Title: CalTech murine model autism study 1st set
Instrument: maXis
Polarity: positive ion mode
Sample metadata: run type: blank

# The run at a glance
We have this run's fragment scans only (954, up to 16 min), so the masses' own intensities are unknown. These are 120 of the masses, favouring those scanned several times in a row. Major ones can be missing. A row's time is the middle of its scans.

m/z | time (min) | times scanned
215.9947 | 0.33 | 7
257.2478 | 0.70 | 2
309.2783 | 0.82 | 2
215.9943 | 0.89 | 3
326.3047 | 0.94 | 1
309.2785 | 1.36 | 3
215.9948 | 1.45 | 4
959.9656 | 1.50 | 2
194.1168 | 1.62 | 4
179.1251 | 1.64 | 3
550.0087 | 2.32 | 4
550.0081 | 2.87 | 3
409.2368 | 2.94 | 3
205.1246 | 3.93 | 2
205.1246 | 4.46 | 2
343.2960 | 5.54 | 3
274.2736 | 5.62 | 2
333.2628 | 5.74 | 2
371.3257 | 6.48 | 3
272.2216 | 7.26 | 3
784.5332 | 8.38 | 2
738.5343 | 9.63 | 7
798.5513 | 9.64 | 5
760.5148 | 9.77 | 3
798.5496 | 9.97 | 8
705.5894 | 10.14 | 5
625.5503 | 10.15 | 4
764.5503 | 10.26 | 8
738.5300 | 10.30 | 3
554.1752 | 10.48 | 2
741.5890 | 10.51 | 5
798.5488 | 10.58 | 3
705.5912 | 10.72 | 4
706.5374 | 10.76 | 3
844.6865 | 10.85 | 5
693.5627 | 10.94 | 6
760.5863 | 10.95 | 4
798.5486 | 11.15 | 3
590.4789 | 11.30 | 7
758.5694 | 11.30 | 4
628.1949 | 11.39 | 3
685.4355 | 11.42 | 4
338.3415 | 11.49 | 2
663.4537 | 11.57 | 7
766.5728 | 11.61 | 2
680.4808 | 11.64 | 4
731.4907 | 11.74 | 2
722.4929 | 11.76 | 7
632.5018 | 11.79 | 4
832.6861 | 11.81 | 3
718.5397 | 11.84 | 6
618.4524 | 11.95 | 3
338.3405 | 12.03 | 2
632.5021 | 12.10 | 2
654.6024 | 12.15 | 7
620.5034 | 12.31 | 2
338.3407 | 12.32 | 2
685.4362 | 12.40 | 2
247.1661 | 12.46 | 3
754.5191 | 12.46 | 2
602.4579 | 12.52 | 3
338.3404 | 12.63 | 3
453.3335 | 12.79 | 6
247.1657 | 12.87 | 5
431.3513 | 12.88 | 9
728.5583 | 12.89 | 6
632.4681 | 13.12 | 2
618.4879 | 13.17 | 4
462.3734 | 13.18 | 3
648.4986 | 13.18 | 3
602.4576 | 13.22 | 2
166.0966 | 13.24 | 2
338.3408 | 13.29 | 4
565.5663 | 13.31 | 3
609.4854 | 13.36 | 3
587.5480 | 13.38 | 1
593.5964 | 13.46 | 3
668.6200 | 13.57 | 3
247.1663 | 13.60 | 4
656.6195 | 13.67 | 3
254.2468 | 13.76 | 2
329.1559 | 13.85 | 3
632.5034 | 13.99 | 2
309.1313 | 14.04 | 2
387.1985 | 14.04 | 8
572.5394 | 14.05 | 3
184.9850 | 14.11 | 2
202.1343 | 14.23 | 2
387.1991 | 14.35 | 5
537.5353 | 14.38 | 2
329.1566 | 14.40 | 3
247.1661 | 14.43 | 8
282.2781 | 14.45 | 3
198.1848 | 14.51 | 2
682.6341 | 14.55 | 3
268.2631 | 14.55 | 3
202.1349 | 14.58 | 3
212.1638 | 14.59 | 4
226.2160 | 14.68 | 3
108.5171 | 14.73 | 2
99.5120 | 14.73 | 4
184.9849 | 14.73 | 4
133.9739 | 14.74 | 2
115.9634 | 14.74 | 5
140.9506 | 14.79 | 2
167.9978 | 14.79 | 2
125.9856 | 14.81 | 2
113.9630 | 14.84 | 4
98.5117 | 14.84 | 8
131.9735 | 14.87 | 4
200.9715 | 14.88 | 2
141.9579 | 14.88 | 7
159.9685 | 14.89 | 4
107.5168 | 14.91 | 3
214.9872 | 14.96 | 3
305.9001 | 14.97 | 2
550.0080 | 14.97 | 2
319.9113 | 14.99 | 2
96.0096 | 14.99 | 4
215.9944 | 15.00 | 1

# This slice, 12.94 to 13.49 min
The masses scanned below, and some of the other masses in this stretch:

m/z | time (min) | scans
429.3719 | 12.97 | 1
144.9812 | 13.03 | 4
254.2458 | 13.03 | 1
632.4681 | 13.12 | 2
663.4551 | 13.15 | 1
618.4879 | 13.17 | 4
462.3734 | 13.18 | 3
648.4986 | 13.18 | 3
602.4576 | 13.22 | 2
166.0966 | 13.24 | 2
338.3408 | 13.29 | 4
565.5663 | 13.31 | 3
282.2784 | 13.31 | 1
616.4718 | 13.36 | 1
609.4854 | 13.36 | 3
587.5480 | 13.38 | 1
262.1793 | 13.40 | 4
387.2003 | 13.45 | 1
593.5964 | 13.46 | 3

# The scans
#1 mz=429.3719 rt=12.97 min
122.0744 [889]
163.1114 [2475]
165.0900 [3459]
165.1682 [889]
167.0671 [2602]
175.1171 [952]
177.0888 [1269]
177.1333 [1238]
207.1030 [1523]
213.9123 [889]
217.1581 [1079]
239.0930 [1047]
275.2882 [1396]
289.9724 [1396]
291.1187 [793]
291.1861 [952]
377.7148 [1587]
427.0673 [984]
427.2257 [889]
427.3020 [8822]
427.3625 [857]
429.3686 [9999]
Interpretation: Best ion formula, uncertain: C29H49O2+.

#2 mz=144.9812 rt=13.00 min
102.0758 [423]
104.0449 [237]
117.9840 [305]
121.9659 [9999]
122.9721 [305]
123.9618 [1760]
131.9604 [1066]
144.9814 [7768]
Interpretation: Reads as inorganic or metal-containing ion. Confidence 0.80.

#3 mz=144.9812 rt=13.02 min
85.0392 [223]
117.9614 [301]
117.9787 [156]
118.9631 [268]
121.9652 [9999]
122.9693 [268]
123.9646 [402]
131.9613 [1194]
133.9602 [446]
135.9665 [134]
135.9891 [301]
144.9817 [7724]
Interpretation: Reads as inorganic or metal-containing ion. Confidence 0.80.

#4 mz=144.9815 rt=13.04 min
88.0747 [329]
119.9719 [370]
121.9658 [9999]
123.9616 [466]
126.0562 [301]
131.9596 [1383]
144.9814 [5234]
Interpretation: Reads as inorganic or metal-containing ion. Confidence 0.80.

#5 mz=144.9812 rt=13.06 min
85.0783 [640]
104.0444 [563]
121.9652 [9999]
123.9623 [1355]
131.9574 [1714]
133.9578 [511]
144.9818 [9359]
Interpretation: Reads as inorganic or metal-containing ion. Confidence 0.80.

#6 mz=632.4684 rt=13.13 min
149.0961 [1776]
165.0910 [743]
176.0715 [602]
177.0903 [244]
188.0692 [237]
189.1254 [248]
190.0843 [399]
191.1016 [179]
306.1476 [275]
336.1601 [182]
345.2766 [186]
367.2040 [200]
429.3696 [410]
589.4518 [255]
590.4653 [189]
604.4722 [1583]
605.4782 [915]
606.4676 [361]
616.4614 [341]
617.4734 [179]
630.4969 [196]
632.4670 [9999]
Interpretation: Precursor loses CO to 604.4722. No confident formula. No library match.

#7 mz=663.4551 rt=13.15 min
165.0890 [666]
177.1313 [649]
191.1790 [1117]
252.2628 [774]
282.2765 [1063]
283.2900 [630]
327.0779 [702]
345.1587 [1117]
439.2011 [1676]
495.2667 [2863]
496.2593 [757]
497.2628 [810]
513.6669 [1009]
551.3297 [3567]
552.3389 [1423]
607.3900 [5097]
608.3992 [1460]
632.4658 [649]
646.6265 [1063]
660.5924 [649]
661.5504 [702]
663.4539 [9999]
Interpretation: [M+H]+ of C42H63O4P; a weak lead is Tris(2,4-di-tert-butylphenyl)phosphate, CC(C)(C)c1ccc(OP(=O)(Oc2ccc(C(C)(C)C)cc2C(C)(C)C)Oc2ccc(C(C)(C)C)cc2C(C)(C)C)c(C(C)(C)C)c1 or something close to it.

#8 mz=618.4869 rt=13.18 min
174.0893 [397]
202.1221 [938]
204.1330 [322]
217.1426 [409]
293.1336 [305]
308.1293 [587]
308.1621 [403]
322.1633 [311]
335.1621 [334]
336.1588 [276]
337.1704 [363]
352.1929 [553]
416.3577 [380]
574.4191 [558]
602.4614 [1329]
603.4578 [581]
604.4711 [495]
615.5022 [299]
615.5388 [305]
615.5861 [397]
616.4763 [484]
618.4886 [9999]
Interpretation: Tentative formulas, best first: C34H69NO6P+ 0.29. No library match.

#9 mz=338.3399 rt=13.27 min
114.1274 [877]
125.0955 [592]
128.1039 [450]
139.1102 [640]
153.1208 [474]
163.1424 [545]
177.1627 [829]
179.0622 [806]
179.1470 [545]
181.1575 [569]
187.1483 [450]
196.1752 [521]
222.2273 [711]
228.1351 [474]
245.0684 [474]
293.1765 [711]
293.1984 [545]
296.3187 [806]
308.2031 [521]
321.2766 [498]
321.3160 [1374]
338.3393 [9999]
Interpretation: Best ion formula, uncertain: C22H44NO+.

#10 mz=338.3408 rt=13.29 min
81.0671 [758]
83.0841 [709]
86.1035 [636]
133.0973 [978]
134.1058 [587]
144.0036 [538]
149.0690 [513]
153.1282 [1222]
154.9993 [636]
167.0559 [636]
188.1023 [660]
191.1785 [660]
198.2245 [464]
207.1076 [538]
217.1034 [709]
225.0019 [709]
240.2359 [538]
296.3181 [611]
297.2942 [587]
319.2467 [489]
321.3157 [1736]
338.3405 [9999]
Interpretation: Best ion formula, uncertain: C22H44NO+.

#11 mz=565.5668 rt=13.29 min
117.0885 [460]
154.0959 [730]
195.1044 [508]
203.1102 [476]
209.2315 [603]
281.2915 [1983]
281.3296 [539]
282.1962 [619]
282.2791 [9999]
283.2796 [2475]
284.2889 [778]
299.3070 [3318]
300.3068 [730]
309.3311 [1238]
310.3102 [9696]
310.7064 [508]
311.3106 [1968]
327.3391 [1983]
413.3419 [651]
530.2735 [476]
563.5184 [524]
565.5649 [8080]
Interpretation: C36H73N2O2+; most likely C36H72N2O2 as [M+H]+. No structure assigned. A better scan would help confirm this. Confidence 0.71.
Structure candidates for C36H72N2O2 [M+H]+, most likely first: 0.22 N-[2-(hexadecanoylamino)ethyl]octadecanamide, CCCCCCCCCCCCCCCCCC(=O)NCCNC(=O)CCCCCCCCCCCCCCC; 0.08 N-[4-(hexadecanoylamino)butyl]hexadecanamide, CCCCCCCCCCCCCCCC(=O)NCCCCNC(=O)CCCCCCCCCCCCCCC; 0.70 not listed
Peak assignments: 565.5649 precursor; 310.3102 C20H40NO+; 282.2791 C18H36NO+

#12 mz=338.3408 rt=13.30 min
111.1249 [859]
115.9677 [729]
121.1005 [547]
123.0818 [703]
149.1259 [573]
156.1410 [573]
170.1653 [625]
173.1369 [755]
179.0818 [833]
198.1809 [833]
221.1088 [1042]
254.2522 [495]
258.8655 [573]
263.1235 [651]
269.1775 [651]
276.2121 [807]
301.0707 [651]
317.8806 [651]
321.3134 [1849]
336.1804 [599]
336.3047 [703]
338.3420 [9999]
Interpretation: Best ion formula, uncertain: C22H44NO+.

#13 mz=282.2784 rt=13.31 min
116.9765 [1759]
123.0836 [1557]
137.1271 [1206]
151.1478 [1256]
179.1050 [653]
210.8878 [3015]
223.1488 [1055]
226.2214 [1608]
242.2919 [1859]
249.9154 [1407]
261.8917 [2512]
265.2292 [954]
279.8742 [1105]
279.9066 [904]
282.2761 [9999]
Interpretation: Ion formula C18H36NO+; adduct and structure open. Possibly formed in the source. Much of the strong signal is not assigned to this ion.

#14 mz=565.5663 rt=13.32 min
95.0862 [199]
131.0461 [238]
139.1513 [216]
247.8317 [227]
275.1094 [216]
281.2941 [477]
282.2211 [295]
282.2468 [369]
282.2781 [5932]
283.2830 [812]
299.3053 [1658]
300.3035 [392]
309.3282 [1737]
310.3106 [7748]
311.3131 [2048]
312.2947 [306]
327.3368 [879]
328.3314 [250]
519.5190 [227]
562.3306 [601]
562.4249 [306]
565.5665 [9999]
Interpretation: C36H73N2O2+; most likely C36H72N2O2 as [M+H]+. No structure assigned. Confidence 0.96.
Structure candidates for C36H72N2O2 [M+H]+, most likely first: 0.51 N-[2-(hexadecanoylamino)ethyl]octadecanamide, CCCCCCCCCCCCCCCCCC(=O)NCCNC(=O)CCCCCCCCCCCCCCC; 0.49 not listed
Peak assignments: 565.5665 precursor; 327.3368 C20H43N2O+; 310.3106 C20H40NO+; 299.3053 C18H39N2O+; 282.2781 C18H36NO+; 281.2941 C18H37N2+

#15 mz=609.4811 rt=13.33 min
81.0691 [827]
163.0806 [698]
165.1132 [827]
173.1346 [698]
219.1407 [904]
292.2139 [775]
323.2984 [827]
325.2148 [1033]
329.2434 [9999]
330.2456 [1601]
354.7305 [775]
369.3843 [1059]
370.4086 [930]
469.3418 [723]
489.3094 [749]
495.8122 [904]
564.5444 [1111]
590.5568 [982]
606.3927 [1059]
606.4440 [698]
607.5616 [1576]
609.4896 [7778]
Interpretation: No confident formula. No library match.

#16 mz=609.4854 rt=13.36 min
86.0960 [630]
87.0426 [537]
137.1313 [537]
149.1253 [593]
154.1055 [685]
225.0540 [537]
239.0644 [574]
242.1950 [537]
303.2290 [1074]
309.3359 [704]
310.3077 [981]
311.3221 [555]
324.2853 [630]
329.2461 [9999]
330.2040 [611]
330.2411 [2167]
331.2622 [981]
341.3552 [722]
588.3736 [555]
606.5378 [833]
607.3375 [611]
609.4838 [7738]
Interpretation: Best ion formula, uncertain: C40H65O4+. A better scan would help confirm this. Confidence 0.80.
Peak assignments: 609.4838 precursor; 331.2622 C22H35O2+; 329.2461 C22H33O2+; 303.2290 C20H31O2+; 225.0540 C14H9O3+; 137.1313 C10H17+; 87.0426 C4H7O2+

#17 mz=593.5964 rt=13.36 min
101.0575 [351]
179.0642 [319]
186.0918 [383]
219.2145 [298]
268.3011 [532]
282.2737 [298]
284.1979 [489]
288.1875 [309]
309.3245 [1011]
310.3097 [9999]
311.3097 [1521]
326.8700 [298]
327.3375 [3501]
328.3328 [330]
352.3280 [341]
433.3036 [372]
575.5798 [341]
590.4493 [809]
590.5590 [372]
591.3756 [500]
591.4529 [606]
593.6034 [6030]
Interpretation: Tentative formulas, best first: C38H77N2O2+ 0.62. The first would be C38H76N2O2 as [M+H]+. If C38H77N2O2+: fragment formulas: 327.3375 C20H43N2O+, 310.3097 C20H40NO+, 309.3245 C20H41N2+. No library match.

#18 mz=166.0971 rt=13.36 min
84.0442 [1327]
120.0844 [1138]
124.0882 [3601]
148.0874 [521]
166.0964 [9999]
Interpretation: C8H12N3O+; most likely C8H11N3O as [M+H]+. No structure assigned.

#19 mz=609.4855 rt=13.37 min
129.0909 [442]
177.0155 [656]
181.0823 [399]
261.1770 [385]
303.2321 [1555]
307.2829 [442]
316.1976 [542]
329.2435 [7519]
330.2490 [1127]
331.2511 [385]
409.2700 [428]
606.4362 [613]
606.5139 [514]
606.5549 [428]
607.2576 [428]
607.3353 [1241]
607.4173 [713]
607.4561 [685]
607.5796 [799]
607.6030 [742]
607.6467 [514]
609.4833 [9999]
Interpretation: Best ion formula, uncertain: C40H65O4+.

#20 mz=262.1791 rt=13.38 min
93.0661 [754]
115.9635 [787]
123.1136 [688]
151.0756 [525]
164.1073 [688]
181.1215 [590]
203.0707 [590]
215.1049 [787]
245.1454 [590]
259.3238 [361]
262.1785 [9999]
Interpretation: Best ion formula, uncertain: C16H24NO2+. A better scan would help confirm this.

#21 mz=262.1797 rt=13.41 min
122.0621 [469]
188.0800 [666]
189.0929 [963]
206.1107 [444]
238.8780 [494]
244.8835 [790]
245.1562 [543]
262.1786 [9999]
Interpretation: Best ion formula, uncertain: C16H24NO2+. A better scan would help confirm this.

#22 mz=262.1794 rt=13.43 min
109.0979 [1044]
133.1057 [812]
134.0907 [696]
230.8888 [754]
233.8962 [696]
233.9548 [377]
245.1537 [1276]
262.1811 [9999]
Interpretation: Best ion formula, uncertain: C16H24NO2+.

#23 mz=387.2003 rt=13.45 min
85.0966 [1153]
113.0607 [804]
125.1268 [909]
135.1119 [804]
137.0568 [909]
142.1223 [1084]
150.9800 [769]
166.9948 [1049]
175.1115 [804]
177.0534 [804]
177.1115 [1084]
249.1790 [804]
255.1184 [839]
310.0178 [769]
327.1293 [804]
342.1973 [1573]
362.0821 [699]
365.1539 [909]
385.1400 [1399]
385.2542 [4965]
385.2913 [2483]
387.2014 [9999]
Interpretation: No confident formula. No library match.

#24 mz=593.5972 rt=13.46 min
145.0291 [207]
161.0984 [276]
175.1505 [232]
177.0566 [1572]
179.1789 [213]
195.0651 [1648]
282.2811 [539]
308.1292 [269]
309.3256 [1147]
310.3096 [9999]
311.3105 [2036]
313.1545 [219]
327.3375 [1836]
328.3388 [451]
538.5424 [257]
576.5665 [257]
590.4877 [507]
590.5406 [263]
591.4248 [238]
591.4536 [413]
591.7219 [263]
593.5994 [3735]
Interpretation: [M+H]+ of C38H76N2O2; probably CCCCCCCCCCCCCCCCCC(=O)NCCNC(=O)CCCCCCCCCCCCCCCCC or a near isomer. Confidence 0.71.
Peak assignments: 593.5994 precursor; 327.3375 C20H43N2O+; 310.3096 C20H40NO+; 309.3256 C20H41N2+

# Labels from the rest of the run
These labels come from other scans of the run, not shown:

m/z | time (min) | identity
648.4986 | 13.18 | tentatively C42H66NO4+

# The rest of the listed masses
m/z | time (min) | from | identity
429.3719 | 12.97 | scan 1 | tentatively C29H49O2+
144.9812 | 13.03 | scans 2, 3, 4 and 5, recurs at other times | probably an inorganic or metal-containing ion (perhaps background, or a peak's tail)
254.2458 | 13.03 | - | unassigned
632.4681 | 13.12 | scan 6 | unassigned
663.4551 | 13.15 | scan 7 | tentatively Tris(2,4-di-tert-butylphenyl)phosphate or an isomer, C42H63O4P [M+H]+, usually a lab contaminant
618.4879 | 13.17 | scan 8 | unassigned
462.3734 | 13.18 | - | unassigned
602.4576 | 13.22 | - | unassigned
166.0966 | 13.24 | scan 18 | probably C8H11N3O [M+H]+
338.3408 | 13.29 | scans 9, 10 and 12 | tentatively C22H44NO+
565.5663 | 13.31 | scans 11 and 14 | probably C36H72N2O2 [M+H]+
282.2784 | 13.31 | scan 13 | probably C18H36NO+ (the spectrum may be mixed)
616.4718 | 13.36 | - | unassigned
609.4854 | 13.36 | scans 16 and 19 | tentatively C40H65O4+
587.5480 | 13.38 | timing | probably [M+Na]+ of the molecule that gives 565.5663 (C36H72N2O2)
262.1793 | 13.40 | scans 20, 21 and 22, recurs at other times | tentatively C16H24NO2+ (perhaps background, or a peak's tail)
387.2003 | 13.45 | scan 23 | unassigned
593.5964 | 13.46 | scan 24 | likely CCCCCCCCCCCCCCCCCC(=O)NCCNC(=O)CCCCCCCCCCCCCCCCC or an isomer, C38H76N2O2 [M+H]+, usually a lab contaminant

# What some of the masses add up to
- At 13.31 min, 2 masses probably come from one molecule, C36H72N2O2: 565.5663 [M+H]+ and 587.5480 [M+Na]+.